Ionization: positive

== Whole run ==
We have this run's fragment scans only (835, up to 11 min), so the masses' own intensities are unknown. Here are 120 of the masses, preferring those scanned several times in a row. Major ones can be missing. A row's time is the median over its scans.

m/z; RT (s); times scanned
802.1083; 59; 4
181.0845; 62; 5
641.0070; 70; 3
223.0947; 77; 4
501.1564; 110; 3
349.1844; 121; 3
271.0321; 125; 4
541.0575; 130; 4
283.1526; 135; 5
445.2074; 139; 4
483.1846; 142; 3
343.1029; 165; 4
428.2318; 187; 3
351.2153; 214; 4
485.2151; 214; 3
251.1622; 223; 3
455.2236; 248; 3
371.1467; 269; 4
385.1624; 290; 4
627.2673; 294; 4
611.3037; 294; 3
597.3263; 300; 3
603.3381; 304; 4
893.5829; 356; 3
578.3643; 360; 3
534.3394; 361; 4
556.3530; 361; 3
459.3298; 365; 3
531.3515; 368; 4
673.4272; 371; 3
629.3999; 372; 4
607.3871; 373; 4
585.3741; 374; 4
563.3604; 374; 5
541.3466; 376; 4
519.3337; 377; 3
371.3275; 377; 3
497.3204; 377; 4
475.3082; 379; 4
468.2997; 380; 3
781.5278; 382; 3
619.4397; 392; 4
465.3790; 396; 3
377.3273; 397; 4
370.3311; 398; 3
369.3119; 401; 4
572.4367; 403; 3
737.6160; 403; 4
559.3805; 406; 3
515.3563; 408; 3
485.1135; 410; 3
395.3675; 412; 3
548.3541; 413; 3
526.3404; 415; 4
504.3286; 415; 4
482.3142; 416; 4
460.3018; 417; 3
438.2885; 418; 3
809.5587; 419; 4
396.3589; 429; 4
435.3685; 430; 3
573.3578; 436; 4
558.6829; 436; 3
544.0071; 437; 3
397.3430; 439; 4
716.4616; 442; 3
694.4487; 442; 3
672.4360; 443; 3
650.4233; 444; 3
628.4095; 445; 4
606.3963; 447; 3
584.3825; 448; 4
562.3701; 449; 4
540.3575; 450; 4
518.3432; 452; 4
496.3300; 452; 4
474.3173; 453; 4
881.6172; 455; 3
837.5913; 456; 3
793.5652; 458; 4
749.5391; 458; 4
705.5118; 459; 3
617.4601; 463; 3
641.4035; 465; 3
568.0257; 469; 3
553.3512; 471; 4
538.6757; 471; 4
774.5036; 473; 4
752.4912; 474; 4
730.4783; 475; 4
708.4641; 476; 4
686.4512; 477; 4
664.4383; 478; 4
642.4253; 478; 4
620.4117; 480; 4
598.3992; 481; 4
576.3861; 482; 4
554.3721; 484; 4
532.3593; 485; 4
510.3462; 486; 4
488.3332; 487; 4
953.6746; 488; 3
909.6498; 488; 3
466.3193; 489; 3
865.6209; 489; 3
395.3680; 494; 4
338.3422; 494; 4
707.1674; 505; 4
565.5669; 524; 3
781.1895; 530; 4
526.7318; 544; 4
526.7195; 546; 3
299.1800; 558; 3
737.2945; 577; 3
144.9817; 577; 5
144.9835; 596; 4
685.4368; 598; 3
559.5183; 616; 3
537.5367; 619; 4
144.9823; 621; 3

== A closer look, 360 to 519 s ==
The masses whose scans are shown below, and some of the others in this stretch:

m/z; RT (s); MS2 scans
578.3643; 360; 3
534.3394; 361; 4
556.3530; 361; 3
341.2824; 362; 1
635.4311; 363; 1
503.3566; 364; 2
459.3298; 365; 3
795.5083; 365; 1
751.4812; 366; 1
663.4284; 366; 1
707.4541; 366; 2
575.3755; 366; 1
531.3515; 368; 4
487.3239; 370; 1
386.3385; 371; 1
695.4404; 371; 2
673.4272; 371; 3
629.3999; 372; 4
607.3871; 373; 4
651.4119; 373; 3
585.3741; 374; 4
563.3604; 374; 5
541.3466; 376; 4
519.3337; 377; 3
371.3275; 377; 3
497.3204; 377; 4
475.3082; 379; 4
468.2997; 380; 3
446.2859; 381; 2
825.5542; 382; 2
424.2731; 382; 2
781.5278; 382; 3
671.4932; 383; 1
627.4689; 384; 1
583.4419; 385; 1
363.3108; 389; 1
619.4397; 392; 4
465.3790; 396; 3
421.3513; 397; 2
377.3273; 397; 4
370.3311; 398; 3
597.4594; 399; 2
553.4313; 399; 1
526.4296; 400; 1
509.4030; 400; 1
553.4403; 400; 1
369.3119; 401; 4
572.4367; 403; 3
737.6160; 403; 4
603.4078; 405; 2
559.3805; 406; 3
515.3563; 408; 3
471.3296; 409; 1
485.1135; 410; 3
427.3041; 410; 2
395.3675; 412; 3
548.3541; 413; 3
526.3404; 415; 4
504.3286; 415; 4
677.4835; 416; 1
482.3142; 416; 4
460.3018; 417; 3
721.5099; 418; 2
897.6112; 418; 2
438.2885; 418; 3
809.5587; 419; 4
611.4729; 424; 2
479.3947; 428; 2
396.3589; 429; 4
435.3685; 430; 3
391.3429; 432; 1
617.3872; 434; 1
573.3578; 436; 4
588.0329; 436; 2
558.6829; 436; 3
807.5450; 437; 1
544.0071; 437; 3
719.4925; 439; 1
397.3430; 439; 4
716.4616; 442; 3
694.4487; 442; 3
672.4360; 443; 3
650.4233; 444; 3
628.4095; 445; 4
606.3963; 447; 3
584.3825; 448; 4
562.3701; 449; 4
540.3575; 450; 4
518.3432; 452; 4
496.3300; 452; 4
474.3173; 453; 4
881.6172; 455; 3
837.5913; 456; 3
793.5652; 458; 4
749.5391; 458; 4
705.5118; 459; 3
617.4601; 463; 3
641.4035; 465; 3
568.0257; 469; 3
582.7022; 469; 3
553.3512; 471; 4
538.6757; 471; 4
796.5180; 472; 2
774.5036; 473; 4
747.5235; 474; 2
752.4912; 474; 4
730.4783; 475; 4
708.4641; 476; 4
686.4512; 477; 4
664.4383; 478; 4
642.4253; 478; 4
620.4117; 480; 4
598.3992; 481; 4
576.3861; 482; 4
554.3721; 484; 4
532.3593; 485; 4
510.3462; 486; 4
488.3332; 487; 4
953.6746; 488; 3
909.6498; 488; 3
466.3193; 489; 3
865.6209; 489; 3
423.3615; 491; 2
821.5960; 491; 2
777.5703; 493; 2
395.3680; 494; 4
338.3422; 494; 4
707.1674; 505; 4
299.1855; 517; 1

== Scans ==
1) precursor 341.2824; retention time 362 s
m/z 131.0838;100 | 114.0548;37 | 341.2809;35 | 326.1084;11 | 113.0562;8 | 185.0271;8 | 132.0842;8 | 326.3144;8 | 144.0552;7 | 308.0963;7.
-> By mass alone: 114.0548 C5H8NO2+.

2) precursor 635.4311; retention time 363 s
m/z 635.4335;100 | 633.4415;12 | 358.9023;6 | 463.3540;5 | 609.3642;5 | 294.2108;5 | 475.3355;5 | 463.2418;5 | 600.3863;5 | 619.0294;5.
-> Ion formula probably C31H64NaO11+. Another ion of the same compound would help confirm this.

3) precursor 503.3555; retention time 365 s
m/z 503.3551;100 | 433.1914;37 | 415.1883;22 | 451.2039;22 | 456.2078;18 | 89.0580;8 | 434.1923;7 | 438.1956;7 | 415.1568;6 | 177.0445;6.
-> Ion formula C25H52NaO8+; adduct and structure open. Another ion of the same compound would help confirm this.

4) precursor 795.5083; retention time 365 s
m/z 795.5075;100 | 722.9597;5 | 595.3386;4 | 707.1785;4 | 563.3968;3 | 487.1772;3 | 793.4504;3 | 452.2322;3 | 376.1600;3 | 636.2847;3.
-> Ion formula C38H76NaO15+; adduct and structure open. Another ion of the same compound would help confirm this.

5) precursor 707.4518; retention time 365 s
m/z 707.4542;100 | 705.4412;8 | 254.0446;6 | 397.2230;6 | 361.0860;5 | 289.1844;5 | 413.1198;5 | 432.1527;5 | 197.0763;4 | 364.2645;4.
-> Ion formula probably C34H68NaO13+. A better scan would help confirm this.

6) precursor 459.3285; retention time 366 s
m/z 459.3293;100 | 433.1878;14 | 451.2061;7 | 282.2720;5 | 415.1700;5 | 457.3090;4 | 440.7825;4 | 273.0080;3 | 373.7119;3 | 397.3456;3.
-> Ion formula C23H48NaO7+; adduct and structure open. Another ion of the same compound would help confirm this.

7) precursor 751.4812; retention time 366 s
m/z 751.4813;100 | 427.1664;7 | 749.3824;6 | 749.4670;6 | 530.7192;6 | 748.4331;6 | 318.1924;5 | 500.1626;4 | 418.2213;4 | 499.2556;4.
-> Ion formula probably C36H72NaO14+. A better scan would help confirm this.

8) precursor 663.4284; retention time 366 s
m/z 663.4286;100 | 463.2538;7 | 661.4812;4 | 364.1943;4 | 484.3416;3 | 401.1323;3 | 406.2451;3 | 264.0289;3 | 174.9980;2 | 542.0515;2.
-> Ion formula probably C32H64NaO12+. Another ion of the same compound would help confirm this.

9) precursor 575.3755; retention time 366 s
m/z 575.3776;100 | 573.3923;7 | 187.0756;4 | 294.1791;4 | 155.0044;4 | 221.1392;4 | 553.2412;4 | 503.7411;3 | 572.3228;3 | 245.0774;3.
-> Ion formula probably C28H56NaO10+. A better scan would help confirm this.

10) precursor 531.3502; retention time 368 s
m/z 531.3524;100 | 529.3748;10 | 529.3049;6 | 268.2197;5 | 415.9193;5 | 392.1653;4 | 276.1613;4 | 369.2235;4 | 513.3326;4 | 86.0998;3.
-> Ion formula C26H52NaO9+; adduct and structure open. Another ion of the same compound would help confirm this.

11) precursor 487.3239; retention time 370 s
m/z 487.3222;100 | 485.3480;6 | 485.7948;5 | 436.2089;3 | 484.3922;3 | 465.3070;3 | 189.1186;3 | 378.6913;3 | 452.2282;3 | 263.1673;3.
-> Ion formula probably C24H48NaO8+. Another ion of the same compound would help confirm this.

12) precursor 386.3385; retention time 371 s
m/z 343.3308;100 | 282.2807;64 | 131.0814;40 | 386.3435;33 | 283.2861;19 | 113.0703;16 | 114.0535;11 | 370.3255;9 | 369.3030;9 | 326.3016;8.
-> By mass alone: 131.0814 C5H11N2O2+, 113.0703 C5H9N2O+.

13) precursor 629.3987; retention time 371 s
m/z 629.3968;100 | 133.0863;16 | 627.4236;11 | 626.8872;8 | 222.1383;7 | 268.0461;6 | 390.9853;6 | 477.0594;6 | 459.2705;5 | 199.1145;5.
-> By mass alone: 133.0863 C6H13O3+. Often a marker: 133.0863 (polyethylene glycol unit); isomers are possible.

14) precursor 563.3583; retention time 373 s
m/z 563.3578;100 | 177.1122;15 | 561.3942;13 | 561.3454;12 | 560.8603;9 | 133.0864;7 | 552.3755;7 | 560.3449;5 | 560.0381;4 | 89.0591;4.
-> Ion formula probably C32H51O8+.

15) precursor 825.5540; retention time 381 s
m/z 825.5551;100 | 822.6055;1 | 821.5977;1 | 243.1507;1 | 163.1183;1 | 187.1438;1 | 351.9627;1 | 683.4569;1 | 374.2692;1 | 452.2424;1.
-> Ion formula probably C40H82NaO15+. Another ion of the same compound would help confirm this.

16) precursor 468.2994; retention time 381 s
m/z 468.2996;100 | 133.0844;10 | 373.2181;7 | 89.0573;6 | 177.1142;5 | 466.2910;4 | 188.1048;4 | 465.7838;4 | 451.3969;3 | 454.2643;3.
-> Unassigned.

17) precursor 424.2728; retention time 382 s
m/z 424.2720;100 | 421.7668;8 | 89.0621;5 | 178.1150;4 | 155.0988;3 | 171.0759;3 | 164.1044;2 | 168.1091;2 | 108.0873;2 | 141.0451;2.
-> By mass alone: 171.0759 C7H11N2O3+, 141.0451 C9H5N2+.

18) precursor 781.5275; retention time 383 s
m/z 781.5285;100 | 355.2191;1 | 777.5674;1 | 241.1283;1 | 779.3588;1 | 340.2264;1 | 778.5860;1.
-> Ion formula probably C38H78NaO14+. Another ion of the same compound would help confirm this.

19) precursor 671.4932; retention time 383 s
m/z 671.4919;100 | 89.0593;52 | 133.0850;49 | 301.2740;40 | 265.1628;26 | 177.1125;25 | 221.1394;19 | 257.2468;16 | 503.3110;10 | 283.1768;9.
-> Ion C34H71O12+, likely [M+H]+ of C34H70O12; structure open. Confidence 0.90.
Structure candidates for C34H70O12 [M+H]+, most likely first:
CCCCCCCCCCCCOCCOCCOCCOCCOCCOCCOCCOCCOCCOCCOCCO 0.45
other 0.55
Annotated peaks:
671.4919 = C34H71O12+ (precursor)
301.2740 = C18H37O3+
265.1628 = C12H25O6+
257.2468 = C16H33O2+
177.1125 = C8H17O4+
133.0850 = C6H13O3+
89.0593 = C4H9O2+

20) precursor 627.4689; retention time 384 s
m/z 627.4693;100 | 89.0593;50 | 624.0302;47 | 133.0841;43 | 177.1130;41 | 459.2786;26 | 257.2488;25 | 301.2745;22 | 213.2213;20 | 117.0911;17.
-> Ion formula C32H67O11+; adduct and structure open. A better scan would help confirm this.

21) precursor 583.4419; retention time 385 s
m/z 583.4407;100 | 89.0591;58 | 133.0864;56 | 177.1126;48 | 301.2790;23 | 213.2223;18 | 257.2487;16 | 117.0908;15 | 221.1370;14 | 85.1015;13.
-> [M+H]+ of C30H62O10; a weak lead is Polidocanol, CCCCCCCCCCCCOCCOCCOCCOCCOCCOCCOCCOCCOCCO or something close to it. Confidence 0.56.
Annotated peaks:
583.4407 = C30H63O10+ (precursor)
221.1370 = C10H21O5+
177.1126 = C8H17O4+
133.0864 = C6H13O3+
117.0908 = C6H13O2+
89.0591 = C4H9O2+
85.1015 = C6H13+

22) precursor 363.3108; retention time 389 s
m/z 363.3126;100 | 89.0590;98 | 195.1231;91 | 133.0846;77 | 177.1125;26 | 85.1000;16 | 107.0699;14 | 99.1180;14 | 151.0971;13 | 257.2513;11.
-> By mass alone: 107.0699 C4H11O3+, 89.0590 C4H9O2+. Often a marker: 89.0590 (polyethylene glycol unit); isomers are possible.

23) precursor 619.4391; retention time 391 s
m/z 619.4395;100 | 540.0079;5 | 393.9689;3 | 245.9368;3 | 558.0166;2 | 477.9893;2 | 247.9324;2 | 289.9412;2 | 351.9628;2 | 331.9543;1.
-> Ion formula probably C31H64NaO10+. Another ion of the same compound would help confirm this.

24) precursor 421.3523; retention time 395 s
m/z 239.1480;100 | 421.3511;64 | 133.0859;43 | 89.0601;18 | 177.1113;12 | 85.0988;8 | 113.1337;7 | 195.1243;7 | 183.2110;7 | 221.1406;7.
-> Ion C23H49O6+, likely [M+H]+ of C23H48O6; structure open. A better scan would help confirm this. Confidence 0.78.
Structure candidates for C23H48O6 [M+H]+, most likely first:
2-[2-[2-[2-(2-tridecoxyethoxy)ethoxy]ethoxy]ethoxy]ethanol, CCCCCCCCCCCCCOCCOCCOCCOCCOCCO 0.34
CCCCCCCOCCOCCOCCOCCOCCOCCCCCC 0.03
CCCCCCCCOCCOCCOCCOCCOCCOCCCCC 0.03
CCCCCCCCC(CCCC)OCCOCCOCCOCCOCCO 0.03
other 0.57
Annotated peaks:
421.3511 = C23H49O6+ (precursor)
239.1480 = C10H23O6+
183.2110 = C13H27+

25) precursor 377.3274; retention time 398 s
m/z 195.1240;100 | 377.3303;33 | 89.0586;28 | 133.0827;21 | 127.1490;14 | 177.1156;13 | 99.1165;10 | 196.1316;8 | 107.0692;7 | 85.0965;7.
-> Ion formula probably C21H45O5+. A better scan would help confirm this.

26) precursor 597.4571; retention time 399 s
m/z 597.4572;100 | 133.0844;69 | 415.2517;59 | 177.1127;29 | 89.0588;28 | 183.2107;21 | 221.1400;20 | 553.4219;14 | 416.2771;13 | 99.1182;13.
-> Ion formula probably C31H65O10+.

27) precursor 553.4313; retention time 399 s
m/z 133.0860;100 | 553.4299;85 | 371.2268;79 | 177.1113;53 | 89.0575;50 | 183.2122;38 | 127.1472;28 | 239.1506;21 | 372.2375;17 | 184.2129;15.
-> Ion C29H61O9+, likely [M+H]+ of C29H60O9; structure open. A better scan would help confirm this. Confidence 0.70.
Annotated peaks:
553.4299 = C29H61O9+ (precursor)
371.2268 = C16H35O9+
177.1113 = C8H17O4+
133.0860 = C6H13O3+
127.1472 = C9H19+

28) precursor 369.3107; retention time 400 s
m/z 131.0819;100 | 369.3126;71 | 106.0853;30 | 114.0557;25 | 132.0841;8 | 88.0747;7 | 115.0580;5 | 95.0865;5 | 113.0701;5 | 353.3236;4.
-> Ion formula C21H41N2O3+; adduct and structure open. A better scan would help confirm this. Confidence 0.90.
Structure candidates for C21H40N2O3 [M+H]+, most likely first:
N-[3-(oxaldehydoylamino)propyl]hexadecanamide, CCCCCCCCCCCCCCCC(=O)NCCCNC(=O)C=O 0.15
other 0.85
Annotated peaks:
369.3126 = C21H41N2O3+ (precursor)
131.0819 = C5H11N2O2+
114.0557 = C5H8NO2+
113.0701 = C5H9N2O+
106.0853 = C4H12NO2+
88.0747 = C4H10NO+

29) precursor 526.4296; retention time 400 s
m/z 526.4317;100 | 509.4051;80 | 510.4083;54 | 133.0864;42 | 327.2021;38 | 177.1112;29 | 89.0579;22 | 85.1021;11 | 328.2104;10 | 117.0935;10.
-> Ion C27H60NO8+, likely [M+NH4]+ of C27H56O8; structure open. A better scan would help confirm this. Confidence 0.83.
Annotated peaks:
526.4317 = C27H60NO8+ (precursor)
509.4051 = C27H57O8+ (loss of NH3)
327.2021 = C14H31O8+

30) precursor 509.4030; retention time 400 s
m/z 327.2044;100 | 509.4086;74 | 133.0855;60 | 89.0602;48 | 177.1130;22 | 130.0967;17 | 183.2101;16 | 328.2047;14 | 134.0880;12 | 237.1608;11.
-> Comes out with scan 29, and together they fit one molecule, C27H56O8, as [M+NH4]+ there and [M+H]+ here. Without that clue: By mass alone: 130.0967 C5H12N3O+, 89.0602 C4H9O2+. Often a marker: 89.0602 (polyethylene glycol unit); isomers are possible.

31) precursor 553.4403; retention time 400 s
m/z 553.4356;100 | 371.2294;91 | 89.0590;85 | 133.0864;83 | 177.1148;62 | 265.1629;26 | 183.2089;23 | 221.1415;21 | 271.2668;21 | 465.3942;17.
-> By mass alone: 133.0864 C6H13O3+, 89.0590 C4H9O2+. Often a marker: 133.0864 (polyethylene glycol unit), 89.0590 (polyethylene glycol unit); isomers are possible.

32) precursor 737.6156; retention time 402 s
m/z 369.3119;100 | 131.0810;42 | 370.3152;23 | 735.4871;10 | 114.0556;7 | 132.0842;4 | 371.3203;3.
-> Ion formula probably C42H81N4O6+. Confidence 0.87.
Annotated peaks:
369.3119 = C21H41N2O3+
131.0810 = C5H11N2O2+
114.0556 = C5H8NO2+

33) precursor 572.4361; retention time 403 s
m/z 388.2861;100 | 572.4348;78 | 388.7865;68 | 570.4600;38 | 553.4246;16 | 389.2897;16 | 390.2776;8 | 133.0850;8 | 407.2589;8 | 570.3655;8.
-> Ion formula probably C28H62NO10+. The call may need more than this one scan. Much of the strong signal is not assigned to this ion.

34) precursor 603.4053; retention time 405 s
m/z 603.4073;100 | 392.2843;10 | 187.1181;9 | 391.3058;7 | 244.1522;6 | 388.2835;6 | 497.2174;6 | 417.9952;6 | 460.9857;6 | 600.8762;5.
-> Ion formula probably C30H60NaO10+. Another ion of the same compound would help confirm this.

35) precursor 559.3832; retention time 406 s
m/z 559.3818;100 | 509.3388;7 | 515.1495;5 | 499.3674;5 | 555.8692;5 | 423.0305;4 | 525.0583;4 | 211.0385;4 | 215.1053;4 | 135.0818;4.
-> Ion formula probably C28H56NaO9+. A better scan would help confirm this.

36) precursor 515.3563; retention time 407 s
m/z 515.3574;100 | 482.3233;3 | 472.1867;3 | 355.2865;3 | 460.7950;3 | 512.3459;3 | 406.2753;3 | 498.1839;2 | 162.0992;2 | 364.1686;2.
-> Ion formula probably C26H52NaO8+. A better scan would help confirm this.

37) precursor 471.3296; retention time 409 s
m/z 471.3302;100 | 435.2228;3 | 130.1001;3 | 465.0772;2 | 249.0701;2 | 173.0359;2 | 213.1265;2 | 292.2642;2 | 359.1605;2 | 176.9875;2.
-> Ion formula C24H48NaO7+; adduct and structure open. Another ion of the same compound would help confirm this.

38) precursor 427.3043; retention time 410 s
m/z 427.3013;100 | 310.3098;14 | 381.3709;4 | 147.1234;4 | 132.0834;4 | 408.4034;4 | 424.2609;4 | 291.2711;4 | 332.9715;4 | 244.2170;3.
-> Ion formula probably C22H44NaO6+. Another ion of the same compound would help confirm this.

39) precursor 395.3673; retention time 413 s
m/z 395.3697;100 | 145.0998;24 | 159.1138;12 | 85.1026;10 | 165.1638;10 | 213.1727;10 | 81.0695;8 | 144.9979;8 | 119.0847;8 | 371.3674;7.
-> By mass alone: 165.1638 C12H21+, 119.0847 C9H11+, 81.0695 C6H9+.

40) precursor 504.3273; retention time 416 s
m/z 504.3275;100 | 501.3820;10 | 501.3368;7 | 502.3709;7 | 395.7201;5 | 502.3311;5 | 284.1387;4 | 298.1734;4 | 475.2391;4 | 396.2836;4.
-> No annotation.

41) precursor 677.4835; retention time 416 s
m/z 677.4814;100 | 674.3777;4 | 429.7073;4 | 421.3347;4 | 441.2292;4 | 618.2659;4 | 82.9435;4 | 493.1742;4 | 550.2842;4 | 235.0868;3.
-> Ion formula probably C34H70NaO11+. Another ion of the same compound would help confirm this.

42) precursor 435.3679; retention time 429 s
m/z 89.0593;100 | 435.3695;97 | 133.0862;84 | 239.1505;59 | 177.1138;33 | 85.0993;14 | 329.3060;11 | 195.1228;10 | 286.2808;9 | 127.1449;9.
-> Ion C24H51O6+, likely [M+H]+ of C24H50O6; structure open. A better scan would help confirm this. Confidence 0.78.
Structure candidates for C24H50O6 [M+H]+, most likely first:
CCCCCCCCCCCCCCOCCOCCOCCOCCOCCO 0.34
CCCCCCCCOCCOCCOCCOCCOCCOCCCCCC 0.17
CCCCCCCCCCOCCOCCOCCOCCOCCOCCCC 0.05
CCCCCCCOCCOCCOCCOCCOCCOCCCCCCC 0.04
other 0.40
Annotated peaks:
435.3695 = C24H51O6+ (precursor)
195.1228 = C8H19O5+

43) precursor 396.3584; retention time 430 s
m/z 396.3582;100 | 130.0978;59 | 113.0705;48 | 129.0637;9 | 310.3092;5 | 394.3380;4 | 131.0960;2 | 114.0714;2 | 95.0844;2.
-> Ion formula probably C23H46N3O2+. A better scan would help confirm this. Confidence 0.79.
Annotated peaks:
396.3582 = C23H46N3O2+ (precursor)
310.3092 = C20H40NO+ (loss of C3H6N2O)
130.0978 = C5H12N3O+
113.0705 = C5H9N2O+

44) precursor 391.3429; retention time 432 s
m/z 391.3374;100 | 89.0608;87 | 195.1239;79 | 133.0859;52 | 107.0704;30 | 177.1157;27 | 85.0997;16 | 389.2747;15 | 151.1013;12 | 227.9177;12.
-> By mass alone: 133.0859 C6H13O3+, 107.0704 C4H11O3+. Often a marker: 133.0859 (polyethylene glycol unit); isomers are possible.

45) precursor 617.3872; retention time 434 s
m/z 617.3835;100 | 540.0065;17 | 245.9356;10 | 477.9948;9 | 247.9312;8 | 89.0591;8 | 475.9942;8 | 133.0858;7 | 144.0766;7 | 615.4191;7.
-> Ion formula probably C30H58NaO11+. The call may need more than this one scan.

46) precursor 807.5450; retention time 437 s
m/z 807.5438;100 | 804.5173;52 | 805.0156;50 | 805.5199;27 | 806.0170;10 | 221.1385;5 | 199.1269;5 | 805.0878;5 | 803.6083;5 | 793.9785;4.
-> Ion formula probably C40H80NaO14+. Another ion of the same compound would help confirm this.

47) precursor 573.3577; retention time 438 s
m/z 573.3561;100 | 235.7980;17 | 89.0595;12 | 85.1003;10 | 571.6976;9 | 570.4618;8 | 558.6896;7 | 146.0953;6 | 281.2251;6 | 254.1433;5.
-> By mass alone: 89.0595 C4H9O2+, 85.1003 C6H13+. Often a marker: 89.0595 (polyethylene glycol unit); isomers are possible.

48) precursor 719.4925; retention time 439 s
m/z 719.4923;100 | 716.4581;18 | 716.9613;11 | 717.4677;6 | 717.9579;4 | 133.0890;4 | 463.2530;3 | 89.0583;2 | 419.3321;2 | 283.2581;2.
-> Ion formula probably C36H72NaO12+. A better scan would help confirm this.

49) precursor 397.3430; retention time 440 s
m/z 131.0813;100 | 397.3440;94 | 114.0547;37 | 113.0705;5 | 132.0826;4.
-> Ion C23H45N2O3+, likely [M+H]+ of C23H44N2O3; structure open. Confidence 0.79.
Structure candidates for C23H44N2O3 [M+H]+, most likely first:
CCCCCCCCCCCCCCCCCC(=O)NCCN1CCOC1=O (in silico) 0.16
other 0.84
Annotated peaks:
397.3440 = C23H45N2O3+ (precursor)
131.0813 = C5H11N2O2+
114.0547 = C5H8NO2+
113.0705 = C5H9N2O+

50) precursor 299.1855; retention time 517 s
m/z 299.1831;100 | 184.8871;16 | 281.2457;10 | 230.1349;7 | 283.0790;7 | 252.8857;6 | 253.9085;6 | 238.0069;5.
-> Ion formula probably C16H27O5+.

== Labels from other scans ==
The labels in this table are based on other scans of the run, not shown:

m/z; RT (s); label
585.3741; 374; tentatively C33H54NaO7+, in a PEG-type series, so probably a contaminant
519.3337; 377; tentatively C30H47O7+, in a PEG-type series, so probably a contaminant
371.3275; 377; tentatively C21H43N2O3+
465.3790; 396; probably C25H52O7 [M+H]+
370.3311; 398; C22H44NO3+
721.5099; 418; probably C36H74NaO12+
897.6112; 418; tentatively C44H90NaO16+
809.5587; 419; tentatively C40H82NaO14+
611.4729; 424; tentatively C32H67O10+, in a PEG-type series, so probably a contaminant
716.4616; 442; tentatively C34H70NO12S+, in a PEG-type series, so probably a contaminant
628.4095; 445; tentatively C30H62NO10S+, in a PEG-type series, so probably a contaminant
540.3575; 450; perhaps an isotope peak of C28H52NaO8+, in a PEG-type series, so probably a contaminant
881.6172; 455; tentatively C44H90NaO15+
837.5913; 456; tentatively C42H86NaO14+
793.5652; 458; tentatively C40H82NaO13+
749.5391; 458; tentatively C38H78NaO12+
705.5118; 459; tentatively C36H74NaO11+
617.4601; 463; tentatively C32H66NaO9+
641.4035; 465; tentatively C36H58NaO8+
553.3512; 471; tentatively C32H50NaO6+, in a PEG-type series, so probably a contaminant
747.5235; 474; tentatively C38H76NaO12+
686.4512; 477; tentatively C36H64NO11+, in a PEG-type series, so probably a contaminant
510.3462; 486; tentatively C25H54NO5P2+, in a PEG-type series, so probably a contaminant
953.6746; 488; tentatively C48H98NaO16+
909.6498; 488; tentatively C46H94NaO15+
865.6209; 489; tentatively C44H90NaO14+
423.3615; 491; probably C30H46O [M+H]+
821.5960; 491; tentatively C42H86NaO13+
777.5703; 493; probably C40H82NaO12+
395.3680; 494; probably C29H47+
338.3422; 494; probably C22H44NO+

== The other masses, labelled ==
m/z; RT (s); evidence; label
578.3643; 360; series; probably an ethoxylated polymer, one of a series with steps of C2H4O
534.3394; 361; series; probably an ethoxylated polymer, one of a series with steps of C2H4O
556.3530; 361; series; probably an ethoxylated polymer, one of a series with steps of C2H4O
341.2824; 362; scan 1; unlabelled
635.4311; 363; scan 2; tentatively C31H64NaO11+
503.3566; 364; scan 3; probably C25H52NaO8+
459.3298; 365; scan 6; probably C23H48NaO7+
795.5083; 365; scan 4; probably C38H76NaO15+
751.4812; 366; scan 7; tentatively C36H72NaO14+
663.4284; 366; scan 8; tentatively C32H64NaO12+
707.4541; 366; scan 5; tentatively C34H68NaO13+
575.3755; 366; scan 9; tentatively C28H56NaO10+
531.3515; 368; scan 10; probably C26H52NaO9+
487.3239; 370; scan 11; tentatively C24H48NaO8+
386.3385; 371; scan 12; unlabelled
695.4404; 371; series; probably an ethoxylated polymer, one of a series with steps of C2H4O
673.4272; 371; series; probably an ethoxylated polymer, one of a series with steps of C2H4O
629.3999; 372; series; probably an ethoxylated polymer, one of a series with steps of C2H4O
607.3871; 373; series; probably an ethoxylated polymer, one of a series with steps of C2H4O
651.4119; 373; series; probably an ethoxylated polymer, one of a series with steps of C2H4O
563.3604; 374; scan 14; tentatively C32H51O8+, in a PEG-type series, so probably a contaminant
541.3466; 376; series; probably an ethoxylated polymer, one of a series with steps of C2H4O
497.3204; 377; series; probably an ethoxylated polymer, one of a series with steps of C2H4O
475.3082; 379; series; probably an ethoxylated polymer, one of a series with steps of C2H4O
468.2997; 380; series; probably an ethoxylated polymer, one of a series with steps of C2H4O
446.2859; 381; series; probably an ethoxylated polymer, one of a series with steps of C2H4O
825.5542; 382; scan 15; tentatively C40H82NaO15+
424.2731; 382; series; probably an ethoxylated polymer, one of a series with steps of C2H4O
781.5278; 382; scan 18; tentatively C38H78NaO14+
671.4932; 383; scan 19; probably C34H70O12 [M+H]+
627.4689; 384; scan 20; probably C32H67O11+
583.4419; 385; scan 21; tentatively Polidocanol or an isomer, C30H62O10 [M+H]+, usually a lab contaminant
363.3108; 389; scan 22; unlabelled
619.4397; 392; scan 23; tentatively C31H64NaO10+
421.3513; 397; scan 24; probably C23H48O6 [M+H]+
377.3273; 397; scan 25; tentatively C21H45O5+
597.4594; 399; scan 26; tentatively C31H65O10+
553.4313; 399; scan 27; probably C29H60O9 [M+H]+
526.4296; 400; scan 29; probably C27H56O8 [M+NH4]+
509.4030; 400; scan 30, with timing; probably [M+H]+ of the molecule that gives 526.4296 (C27H56O8)
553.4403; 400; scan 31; unlabelled
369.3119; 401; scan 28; probably C21H41N2O3+
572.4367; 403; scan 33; tentatively C28H62NO10+ (the spectrum may be mixed)
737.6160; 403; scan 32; tentatively C42H81N4O6+
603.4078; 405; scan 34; tentatively C30H60NaO10+, in a PEG-type series, so probably a contaminant
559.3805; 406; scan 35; tentatively C28H56NaO9+, in a PEG-type series, so probably a contaminant
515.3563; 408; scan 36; tentatively C26H52NaO8+, in a PEG-type series, so probably a contaminant
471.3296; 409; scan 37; probably C24H48NaO7+, in a PEG-type series, so probably a contaminant
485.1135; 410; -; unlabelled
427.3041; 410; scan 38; tentatively C22H44NaO6+, in a PEG-type series, so probably a contaminant
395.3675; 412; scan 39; unlabelled
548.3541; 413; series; probably an ethoxylated polymer, one of a series with steps of C2H4O
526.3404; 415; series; probably an ethoxylated polymer, one of a series with steps of C2H4O
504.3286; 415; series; probably an ethoxylated polymer, one of a series with steps of C2H4O
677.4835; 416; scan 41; tentatively C34H70NaO11+
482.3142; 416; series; probably an ethoxylated polymer, one of a series with steps of C2H4O
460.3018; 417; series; probably an ethoxylated polymer, one of a series with steps of C2H4O
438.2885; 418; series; probably an ethoxylated polymer, one of a series with steps of C2H4O
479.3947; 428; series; probably an ethoxylated polymer, one of a series with steps of C2H4O
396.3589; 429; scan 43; tentatively C23H46N3O2+
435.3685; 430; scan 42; probably C24H50O6 [M+H]+, in a PEG-type series, so probably a contaminant
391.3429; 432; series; probably an ethoxylated polymer, one of a series with steps of C2H4O
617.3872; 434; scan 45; tentatively C30H58NaO11+
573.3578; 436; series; probably an ethoxylated polymer, one of a series with steps of C2H4O
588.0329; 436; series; probably an ethoxylated polymer, one of a series with steps of C2H4O
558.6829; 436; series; probably an ethoxylated polymer, one of a series with steps of C2H4O
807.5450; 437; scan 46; tentatively C40H80NaO14+
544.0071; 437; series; probably an ethoxylated polymer, one of a series with steps of C2H4O
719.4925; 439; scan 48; tentatively C36H72NaO12+
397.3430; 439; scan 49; probably C23H44N2O3 [M+H]+
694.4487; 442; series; probably an ethoxylated polymer, one of a series with steps of C2H4O
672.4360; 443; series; probably an ethoxylated polymer, one of a series with steps of C2H4O
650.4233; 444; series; probably an ethoxylated polymer, one of a series with steps of C2H4O
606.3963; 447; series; probably an ethoxylated polymer, one of a series with steps of C2H4O
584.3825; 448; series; probably an ethoxylated polymer, one of a series with steps of C2H4O
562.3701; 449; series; probably an ethoxylated polymer, one of a series with steps of C2H4O
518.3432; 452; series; probably an ethoxylated polymer, one of a series with steps of C2H4O
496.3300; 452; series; probably an ethoxylated polymer, one of a series with steps of C2H4O
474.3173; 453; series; probably an ethoxylated polymer, one of a series with steps of C2H4O
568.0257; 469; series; probably an ethoxylated polymer, one of a series with steps of C2H4O
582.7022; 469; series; probably an ethoxylated polymer, one of a series with steps of C2H4O
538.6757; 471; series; probably an ethoxylated polymer, one of a series with steps of C2H4O
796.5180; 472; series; probably an ethoxylated polymer, one of a series with steps of C2H4O
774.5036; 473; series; probably an ethoxylated polymer, one of a series with steps of C2H4O
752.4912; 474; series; probably an ethoxylated polymer, one of a series with steps of C2H4O
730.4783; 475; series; probably an ethoxylated polymer, one of a series with steps of C2H4O
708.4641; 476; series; probably an ethoxylated polymer, one of a series with steps of C2H4O
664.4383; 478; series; probably an ethoxylated polymer, one of a series with steps of C2H4O
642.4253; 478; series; probably an ethoxylated polymer, one of a series with steps of C2H4O
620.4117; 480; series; probably an ethoxylated polymer, one of a series with steps of C2H4O
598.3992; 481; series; probably an ethoxylated polymer, one of a series with steps of C2H4O
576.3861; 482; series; probably an ethoxylated polymer, one of a series with steps of C2H4O
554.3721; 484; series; probably an ethoxylated polymer, one of a series with steps of C2H4O
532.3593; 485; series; probably an ethoxylated polymer, one of a series with steps of C2H4O
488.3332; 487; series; probably an ethoxylated polymer, one of a series with steps of C2H4O
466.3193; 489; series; probably an ethoxylated polymer, one of a series with steps of C2H4O
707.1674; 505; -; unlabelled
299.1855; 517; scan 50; tentatively C16H27O5+

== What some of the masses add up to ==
- At 400 s, 2 masses probably come from one molecule, C27H56O8: 526.4296 [M+NH4]+ and 509.4030 [M+H]+.